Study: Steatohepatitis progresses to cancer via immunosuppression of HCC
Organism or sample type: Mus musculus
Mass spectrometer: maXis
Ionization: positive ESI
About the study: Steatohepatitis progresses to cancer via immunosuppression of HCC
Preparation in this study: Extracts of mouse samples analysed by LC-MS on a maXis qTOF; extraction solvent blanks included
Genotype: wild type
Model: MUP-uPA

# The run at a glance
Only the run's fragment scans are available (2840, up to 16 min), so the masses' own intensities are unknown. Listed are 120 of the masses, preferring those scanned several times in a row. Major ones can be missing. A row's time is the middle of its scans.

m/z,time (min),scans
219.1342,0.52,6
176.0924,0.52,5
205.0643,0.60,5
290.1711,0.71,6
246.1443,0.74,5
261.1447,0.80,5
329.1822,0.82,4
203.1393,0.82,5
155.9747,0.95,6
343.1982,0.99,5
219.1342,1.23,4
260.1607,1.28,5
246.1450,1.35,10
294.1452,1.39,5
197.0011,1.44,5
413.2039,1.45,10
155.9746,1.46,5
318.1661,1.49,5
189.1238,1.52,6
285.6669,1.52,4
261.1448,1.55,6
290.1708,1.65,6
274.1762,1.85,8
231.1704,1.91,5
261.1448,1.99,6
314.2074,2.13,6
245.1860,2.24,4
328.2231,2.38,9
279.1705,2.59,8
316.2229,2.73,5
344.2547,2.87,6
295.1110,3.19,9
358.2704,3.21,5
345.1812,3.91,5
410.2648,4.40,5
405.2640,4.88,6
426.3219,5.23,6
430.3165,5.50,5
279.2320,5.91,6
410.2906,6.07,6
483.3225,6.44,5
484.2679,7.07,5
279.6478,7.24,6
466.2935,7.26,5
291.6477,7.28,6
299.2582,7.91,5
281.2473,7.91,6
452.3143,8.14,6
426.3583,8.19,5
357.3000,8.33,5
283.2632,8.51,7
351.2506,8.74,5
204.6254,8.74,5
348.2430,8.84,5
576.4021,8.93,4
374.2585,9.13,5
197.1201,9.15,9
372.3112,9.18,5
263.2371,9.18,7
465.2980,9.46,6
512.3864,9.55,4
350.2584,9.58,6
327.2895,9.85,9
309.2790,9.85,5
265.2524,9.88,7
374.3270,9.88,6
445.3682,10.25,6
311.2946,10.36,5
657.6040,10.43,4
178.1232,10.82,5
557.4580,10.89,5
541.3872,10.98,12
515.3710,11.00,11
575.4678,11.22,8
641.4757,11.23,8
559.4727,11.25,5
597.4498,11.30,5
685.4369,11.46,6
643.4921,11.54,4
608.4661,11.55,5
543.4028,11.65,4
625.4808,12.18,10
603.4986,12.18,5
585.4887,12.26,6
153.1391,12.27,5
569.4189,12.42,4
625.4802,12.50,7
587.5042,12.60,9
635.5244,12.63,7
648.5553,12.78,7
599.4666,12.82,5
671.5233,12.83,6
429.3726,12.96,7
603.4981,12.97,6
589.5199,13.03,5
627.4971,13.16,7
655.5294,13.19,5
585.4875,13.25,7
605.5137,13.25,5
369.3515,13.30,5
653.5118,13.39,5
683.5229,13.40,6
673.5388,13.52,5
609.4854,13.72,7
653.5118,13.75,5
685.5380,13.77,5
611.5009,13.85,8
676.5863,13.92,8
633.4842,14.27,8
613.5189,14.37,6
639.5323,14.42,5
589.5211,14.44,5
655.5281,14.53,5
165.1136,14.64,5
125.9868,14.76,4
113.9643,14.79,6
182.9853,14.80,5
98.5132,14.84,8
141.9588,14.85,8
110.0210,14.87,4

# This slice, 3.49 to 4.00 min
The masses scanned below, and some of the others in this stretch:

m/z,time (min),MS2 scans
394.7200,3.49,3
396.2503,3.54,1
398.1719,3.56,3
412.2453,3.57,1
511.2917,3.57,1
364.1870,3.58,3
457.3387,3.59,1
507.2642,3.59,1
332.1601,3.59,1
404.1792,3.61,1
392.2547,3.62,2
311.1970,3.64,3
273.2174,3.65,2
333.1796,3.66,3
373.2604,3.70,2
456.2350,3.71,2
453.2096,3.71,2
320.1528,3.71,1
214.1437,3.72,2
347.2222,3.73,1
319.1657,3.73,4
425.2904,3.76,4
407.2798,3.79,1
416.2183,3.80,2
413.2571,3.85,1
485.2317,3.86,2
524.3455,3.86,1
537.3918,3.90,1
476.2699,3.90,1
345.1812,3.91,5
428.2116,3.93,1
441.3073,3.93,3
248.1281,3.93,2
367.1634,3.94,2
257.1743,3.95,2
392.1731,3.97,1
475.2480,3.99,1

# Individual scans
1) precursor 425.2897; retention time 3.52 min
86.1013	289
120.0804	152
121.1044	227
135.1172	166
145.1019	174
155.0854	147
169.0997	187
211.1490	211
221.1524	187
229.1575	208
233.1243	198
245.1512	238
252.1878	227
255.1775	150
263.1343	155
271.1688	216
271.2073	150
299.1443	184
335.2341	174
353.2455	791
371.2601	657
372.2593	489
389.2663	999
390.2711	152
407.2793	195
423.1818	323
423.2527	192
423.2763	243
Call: Losses from the precursor: H2O to 407.2793, 3 H2O to 371.2601. Small ions: 155.0854 C12H11+, 145.1019 C11H13+, 135.1172 C10H15+, 120.0804 C8H10N+.

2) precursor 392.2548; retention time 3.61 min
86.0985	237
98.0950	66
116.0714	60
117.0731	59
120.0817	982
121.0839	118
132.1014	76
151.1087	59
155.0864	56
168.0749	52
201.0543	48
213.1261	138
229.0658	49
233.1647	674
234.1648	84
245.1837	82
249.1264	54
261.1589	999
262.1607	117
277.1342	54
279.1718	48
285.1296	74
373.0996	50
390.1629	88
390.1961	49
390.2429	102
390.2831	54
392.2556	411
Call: Ion C21H34N3O4+, likely [M+H]+ of C21H33N3O4; structure open. This scan alone may not settle the call.
Assigned peaks:
- 116.0714 = C5H10NO2+
- 120.0817 = C8H10N+
- 132.1014 = C6H14NO2+
- 151.1087 = C5H15N2O3+
- 155.0864 = C12H11+
- 213.1261 = C13H15N3+•
- 233.1647 = C14H21N2O+
- 279.1718 = C15H23N2O3+
- 392.2556 = C21H34N3O4+ (precursor)
Possible structures for C21H33N3O4 [M+H]+ (probability):
- Phe-Leu-Leu, CC(C)CC(NC(=O)C(CC(C)C)NC(=O)C(N)Cc1ccccc1)C(=O)O (18%)
- Phe-Ile-Leu, CCC(C)C(NC(=O)C(N)Cc1ccccc1)C(=O)NC(CC(C)C)C(=O)O (14%)
- Phe-Leu-Ile, CCC(C)C(NC(=O)C(CC(C)C)NC(=O)C(N)Cc1ccccc1)C(=O)O (6%)
- Leu-Phe-Leu, CC(C)CC(N)C(=O)NC(Cc1ccccc1)C(=O)NC(CC(C)C)C(=O)O (5%)
- Phe-Ile-Ile, CCC(C)C(NC(=O)C(NC(=O)C(N)Cc1ccccc1)C(C)CC)C(=O)O (4%)
- other (53%)

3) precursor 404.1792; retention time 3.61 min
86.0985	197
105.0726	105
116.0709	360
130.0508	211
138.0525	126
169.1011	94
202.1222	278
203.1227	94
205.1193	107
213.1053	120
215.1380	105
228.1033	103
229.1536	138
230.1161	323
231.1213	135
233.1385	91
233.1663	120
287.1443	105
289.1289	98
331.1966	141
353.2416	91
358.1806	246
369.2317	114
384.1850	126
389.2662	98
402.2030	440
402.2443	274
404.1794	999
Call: Small ions: 169.1011 C13H13+, 130.0508 C5H8NO3+, 116.0709 C5H10NO2+.

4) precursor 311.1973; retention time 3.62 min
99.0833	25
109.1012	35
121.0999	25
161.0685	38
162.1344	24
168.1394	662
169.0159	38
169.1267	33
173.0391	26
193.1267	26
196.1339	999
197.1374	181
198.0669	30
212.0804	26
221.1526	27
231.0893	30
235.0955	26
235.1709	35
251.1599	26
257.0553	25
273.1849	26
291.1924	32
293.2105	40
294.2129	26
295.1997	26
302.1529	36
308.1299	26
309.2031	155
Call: Ion C16H27N2O4+, likely [M+H]+ of C16H26N2O4; structure open.
Assigned peaks:
- 168.1394 = C10H18NO+
- 196.1339 = C11H18NO2+
Possible structures for C16H26N2O4 [M+H]+ (probability):
- CC(C)(C)CC(=O)N1CCCC1C(=O)N1CCC(C(=O)O)C1 (13%)
- CCCCCC(=O)N1CCCC1C(=O)N1CCCC1C(=O)O (in silico) (6%)
- other (81%)

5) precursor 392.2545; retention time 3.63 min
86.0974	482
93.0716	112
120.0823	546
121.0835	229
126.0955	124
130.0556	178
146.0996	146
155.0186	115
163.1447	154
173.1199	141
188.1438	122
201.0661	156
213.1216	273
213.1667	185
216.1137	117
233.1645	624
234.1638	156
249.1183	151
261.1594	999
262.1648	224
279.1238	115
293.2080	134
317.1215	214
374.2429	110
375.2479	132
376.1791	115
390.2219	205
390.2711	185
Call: The ion is C21H34N3O4+.

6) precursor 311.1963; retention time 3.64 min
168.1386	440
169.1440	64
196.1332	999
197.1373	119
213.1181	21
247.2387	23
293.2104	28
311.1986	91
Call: Ion C16H27N2O4+, likely [M+H]+ of C16H26N2O4; structure open. This scan alone may not settle the call.
Assigned peaks:
- 168.1386 = C10H18NO+
- 196.1332 = C11H18NO2+
- 311.1986 = C16H27N2O4+ (precursor)

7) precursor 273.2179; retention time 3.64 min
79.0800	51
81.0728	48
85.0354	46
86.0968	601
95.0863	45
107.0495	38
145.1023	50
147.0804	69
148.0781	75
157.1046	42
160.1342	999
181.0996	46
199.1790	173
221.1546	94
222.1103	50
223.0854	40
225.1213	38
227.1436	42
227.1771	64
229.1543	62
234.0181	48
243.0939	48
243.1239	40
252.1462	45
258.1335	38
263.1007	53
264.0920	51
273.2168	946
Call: Tentative composition C14H29N2O3+. Likely class: Carboxylic acids and derivatives.
Assigned peaks:
- 86.0968 = C5H12N+
- 95.0863 = C7H11+
- 145.1023 = C11H13+
- 147.0804 = C10H11O+
- 160.1342 = C8H18NO2+
- 227.1771 = C12H23N2O2+ loss of C2H6O
- 229.1543 = C11H21N2O3+ loss of C3H8
- 273.2168 = C14H29N2O3+ (precursor)

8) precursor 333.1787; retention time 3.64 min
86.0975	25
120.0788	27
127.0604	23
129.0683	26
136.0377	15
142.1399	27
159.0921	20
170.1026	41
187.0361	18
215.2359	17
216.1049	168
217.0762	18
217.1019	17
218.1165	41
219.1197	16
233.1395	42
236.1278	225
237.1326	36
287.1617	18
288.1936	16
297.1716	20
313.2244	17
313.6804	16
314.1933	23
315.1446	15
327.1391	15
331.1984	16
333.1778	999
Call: Elutes with scan 4, and together they fit one molecule, C16H26N2O4, as [M+H]+ there and [M+Na]+ here. So this ion is probably C16H26N2NaO4+.
Assigned peaks:
- 86.0975 = C5H12N+
- 120.0788 = C6H11NNa+
- 136.0377 = C5H7NNaO2+
- 159.0921 = C10H11N2+
- 218.1165 = C11H17NNaO2+
- 333.1778 = C16H26N2NaO4+ (precursor)

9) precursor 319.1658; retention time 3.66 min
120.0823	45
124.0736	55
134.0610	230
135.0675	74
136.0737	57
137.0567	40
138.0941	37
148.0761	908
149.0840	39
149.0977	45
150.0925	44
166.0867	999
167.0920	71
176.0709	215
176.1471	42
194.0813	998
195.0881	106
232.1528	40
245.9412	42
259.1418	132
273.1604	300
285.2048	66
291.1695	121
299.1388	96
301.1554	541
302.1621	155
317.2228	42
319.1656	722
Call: Ion C17H23N2O4+, likely [M+H]+ of C17H22N2O4; structure open.
Assigned peaks:
- 134.0610 = C8H8NO+
- 137.0567 = C3H9N2O4+
- 148.0761 = C9H10NO+
- 150.0925 = C9H12NO+
- 166.0867 = C9H12NO2+
- 176.0709 = C10H10NO2+
- 194.0813 = C10H12NO3+
- 273.1604 = C16H21N2O2+ loss of CH2O2
- 301.1554 = C17H21N2O3+ loss of H2O
- 302.1621 = C17H22N2O3+•
- 319.1656 = C17H23N2O4+ (precursor)

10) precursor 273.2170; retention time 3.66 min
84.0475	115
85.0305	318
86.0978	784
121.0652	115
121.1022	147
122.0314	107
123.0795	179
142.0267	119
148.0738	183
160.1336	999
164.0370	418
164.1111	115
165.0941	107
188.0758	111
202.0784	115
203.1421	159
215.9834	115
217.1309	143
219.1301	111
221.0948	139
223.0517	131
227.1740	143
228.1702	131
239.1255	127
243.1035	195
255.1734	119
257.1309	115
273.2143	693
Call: No annotation.

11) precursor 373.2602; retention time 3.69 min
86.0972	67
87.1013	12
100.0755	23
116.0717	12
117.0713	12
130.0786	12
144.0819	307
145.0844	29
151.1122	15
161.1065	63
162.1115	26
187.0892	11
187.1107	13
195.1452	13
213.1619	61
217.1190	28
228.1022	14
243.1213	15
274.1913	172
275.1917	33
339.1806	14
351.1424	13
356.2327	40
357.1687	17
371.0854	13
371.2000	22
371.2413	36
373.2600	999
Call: Ion C21H33N4O2+, likely [M+H]+ of C21H32N4O2; structure open. Likely class: Carboxylic acids and derivatives.
Assigned peaks:
- 86.0972 = C5H12N+
- 100.0755 = C5H10NO+
- 117.0713 = C9H9+
- 144.0819 = C10H10N+
- 151.1122 = C10H15O+
- 228.1022 = C14H14NO2+
- 274.1913 = C16H24N3O+ loss of C5H9NO
- 356.2327 = C21H30N3O2+ loss of NH3
- 373.2600 = C21H33N4O2+ (precursor)

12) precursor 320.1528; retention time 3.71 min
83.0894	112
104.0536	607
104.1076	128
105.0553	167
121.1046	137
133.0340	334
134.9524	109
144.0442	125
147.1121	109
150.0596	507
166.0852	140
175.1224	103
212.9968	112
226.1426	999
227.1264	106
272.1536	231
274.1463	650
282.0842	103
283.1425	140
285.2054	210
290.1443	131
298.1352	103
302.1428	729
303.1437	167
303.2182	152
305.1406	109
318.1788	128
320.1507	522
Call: Losses from the precursor: H2O to 302.1428. Small ions: 104.1076 C5H14NO+.

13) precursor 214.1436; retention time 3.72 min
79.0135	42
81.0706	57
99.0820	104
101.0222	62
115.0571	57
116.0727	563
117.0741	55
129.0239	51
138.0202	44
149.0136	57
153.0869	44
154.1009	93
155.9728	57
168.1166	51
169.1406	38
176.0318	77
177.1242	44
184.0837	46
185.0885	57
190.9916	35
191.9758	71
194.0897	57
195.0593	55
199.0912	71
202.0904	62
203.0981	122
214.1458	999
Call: Tentative composition C11H20NO3+.

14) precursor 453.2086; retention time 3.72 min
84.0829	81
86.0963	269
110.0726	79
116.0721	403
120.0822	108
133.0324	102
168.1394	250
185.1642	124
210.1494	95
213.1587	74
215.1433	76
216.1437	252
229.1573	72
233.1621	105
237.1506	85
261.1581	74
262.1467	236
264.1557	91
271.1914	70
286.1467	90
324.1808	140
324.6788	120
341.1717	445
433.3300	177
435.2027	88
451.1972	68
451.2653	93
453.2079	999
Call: Small ions: 168.1394 C10H18NO+, 86.0963 C5H12N+.

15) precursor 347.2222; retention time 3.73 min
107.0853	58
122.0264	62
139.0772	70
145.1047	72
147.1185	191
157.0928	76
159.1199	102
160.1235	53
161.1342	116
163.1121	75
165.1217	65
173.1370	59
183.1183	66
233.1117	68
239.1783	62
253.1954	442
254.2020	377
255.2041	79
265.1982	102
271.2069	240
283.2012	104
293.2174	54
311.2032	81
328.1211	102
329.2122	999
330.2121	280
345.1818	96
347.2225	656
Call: Ion C21H31O4+, likely [M+H]+ of C21H30O4; structure open. This scan alone may not settle the call.
Assigned peaks:
- 107.0853 = C8H11+
- 163.1121 = C11H15O+
- 183.1183 = C14H15+
- 253.1954 = C19H25+ loss of C2H6O4
- 271.2069 = C19H27O+ loss of C2H4O3
- 311.2032 = C21H27O2+ loss of 2 H2O
- 329.2122 = C21H29O3+ loss of H2O
- 347.2225 = C21H31O4+ (precursor)
Possible structures (probability):
- Tetrahydrocortisone, CC12CCC(O)CC1CCC1C2C(=O)CC2(C)C1CCC2(O)C(=O)CO as [M+H-H2O]+ (9%)
- Cannabitriol, CCCCCc1cc(O)c2c(c1)OC(C)(C)C1=C2C(O)C(C)(O)CC1 as [M+H]+ (7%)
- 17alpha-hydroxy-5alpha-pregnan-3,11,20-trione, CC(=O)C1(O)CCC2C3CCC4CC(=O)CCC4(C)C3C(=O)CC21C as [M+H]+ (4%)
- other (80%)

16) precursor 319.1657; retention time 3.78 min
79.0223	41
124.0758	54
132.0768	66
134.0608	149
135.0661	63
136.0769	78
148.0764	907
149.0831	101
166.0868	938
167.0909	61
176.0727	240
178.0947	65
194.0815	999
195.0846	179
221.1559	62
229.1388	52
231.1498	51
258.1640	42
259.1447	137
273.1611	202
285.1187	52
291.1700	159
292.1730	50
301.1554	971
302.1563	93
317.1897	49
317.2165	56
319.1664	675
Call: Ion C17H23N2O4+, likely [M+H]+ of C17H22N2O4; structure open.
Assigned peaks:
- 124.0758 = C7H10NO+
- 134.0608 = C8H8NO+
- 136.0769 = C8H10NO+
- 148.0764 = C9H10NO+
- 149.0831 = C9H11NO+•
- 166.0868 = C9H12NO2+
- 194.0815 = C10H12NO3+
- 231.1498 = C14H19N2O+ loss of C3H4O3
- 259.1447 = C15H19N2O2+ loss of C2H4O2
- 273.1611 = C16H21N2O2+ loss of CH2O2
- 291.1700 = C16H23N2O3+ loss of CO
- 301.1554 = C17H21N2O3+ loss of H2O
- 319.1664 = C17H23N2O4+ (precursor)

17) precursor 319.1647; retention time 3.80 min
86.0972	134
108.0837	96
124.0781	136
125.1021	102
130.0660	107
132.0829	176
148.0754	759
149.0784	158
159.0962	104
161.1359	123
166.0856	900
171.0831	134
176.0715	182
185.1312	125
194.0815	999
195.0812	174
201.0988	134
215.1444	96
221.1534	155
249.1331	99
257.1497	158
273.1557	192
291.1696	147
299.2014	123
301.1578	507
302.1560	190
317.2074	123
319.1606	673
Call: Losses from the precursor: CO to 291.1696. Small ions: 130.0660 C9H8N+, 86.0972 C5H12N+.

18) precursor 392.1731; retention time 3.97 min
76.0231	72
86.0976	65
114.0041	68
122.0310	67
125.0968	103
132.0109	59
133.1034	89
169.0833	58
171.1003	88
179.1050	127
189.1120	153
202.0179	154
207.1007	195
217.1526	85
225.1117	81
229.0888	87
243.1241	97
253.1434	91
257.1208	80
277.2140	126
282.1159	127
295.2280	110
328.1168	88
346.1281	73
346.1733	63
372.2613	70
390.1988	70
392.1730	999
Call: Small ions: 125.0968 C8H13O+.

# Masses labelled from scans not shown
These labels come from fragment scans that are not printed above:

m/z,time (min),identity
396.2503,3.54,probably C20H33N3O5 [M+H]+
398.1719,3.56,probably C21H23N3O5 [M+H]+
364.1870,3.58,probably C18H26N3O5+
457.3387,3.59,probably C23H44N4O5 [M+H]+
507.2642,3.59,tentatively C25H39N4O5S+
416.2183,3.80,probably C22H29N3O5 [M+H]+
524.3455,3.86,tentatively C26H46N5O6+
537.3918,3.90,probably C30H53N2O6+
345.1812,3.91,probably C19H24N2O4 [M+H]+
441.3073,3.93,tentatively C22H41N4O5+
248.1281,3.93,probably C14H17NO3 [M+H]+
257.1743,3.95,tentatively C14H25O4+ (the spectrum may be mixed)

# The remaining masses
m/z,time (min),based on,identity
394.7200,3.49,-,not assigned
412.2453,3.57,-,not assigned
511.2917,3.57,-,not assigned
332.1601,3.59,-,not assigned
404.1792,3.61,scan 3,not assigned
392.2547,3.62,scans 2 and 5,probably C21H33N3O4 [M+H]+
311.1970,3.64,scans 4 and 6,probably C16H26N2O4 [M+H]+
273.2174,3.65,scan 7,tentatively C14H29N2O3+
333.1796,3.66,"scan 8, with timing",probably [M+Na]+ of the molecule that gives 311.1970 (C16H26N2O4)
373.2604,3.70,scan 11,probably C21H32N4O2 [M+H]+
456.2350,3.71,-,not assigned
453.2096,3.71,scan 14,not assigned
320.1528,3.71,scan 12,not assigned
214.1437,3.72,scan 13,tentatively C11H20NO3+
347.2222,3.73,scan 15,probably C21H30O4 [M+H]+
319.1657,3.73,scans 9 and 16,probably C17H22N2O4 [M+H]+
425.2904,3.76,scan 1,not assigned
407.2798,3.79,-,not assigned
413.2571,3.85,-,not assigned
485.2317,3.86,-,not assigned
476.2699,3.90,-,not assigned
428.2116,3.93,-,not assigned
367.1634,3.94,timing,probably [M+Na]+ of the molecule that gives 345.1812 (C19H24N2O4)
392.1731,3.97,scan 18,not assigned
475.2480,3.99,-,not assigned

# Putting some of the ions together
- At 3.64 min, 2 masses probably come from one molecule, C16H26N2O4: 311.1970 [M+H]+ and 333.1796 [M+Na]+.
- At 3.91 min, 2 masses probably come from one molecule, C19H24N2O4: 345.1812 [M+H]+ and 367.1634 [M+Na]+.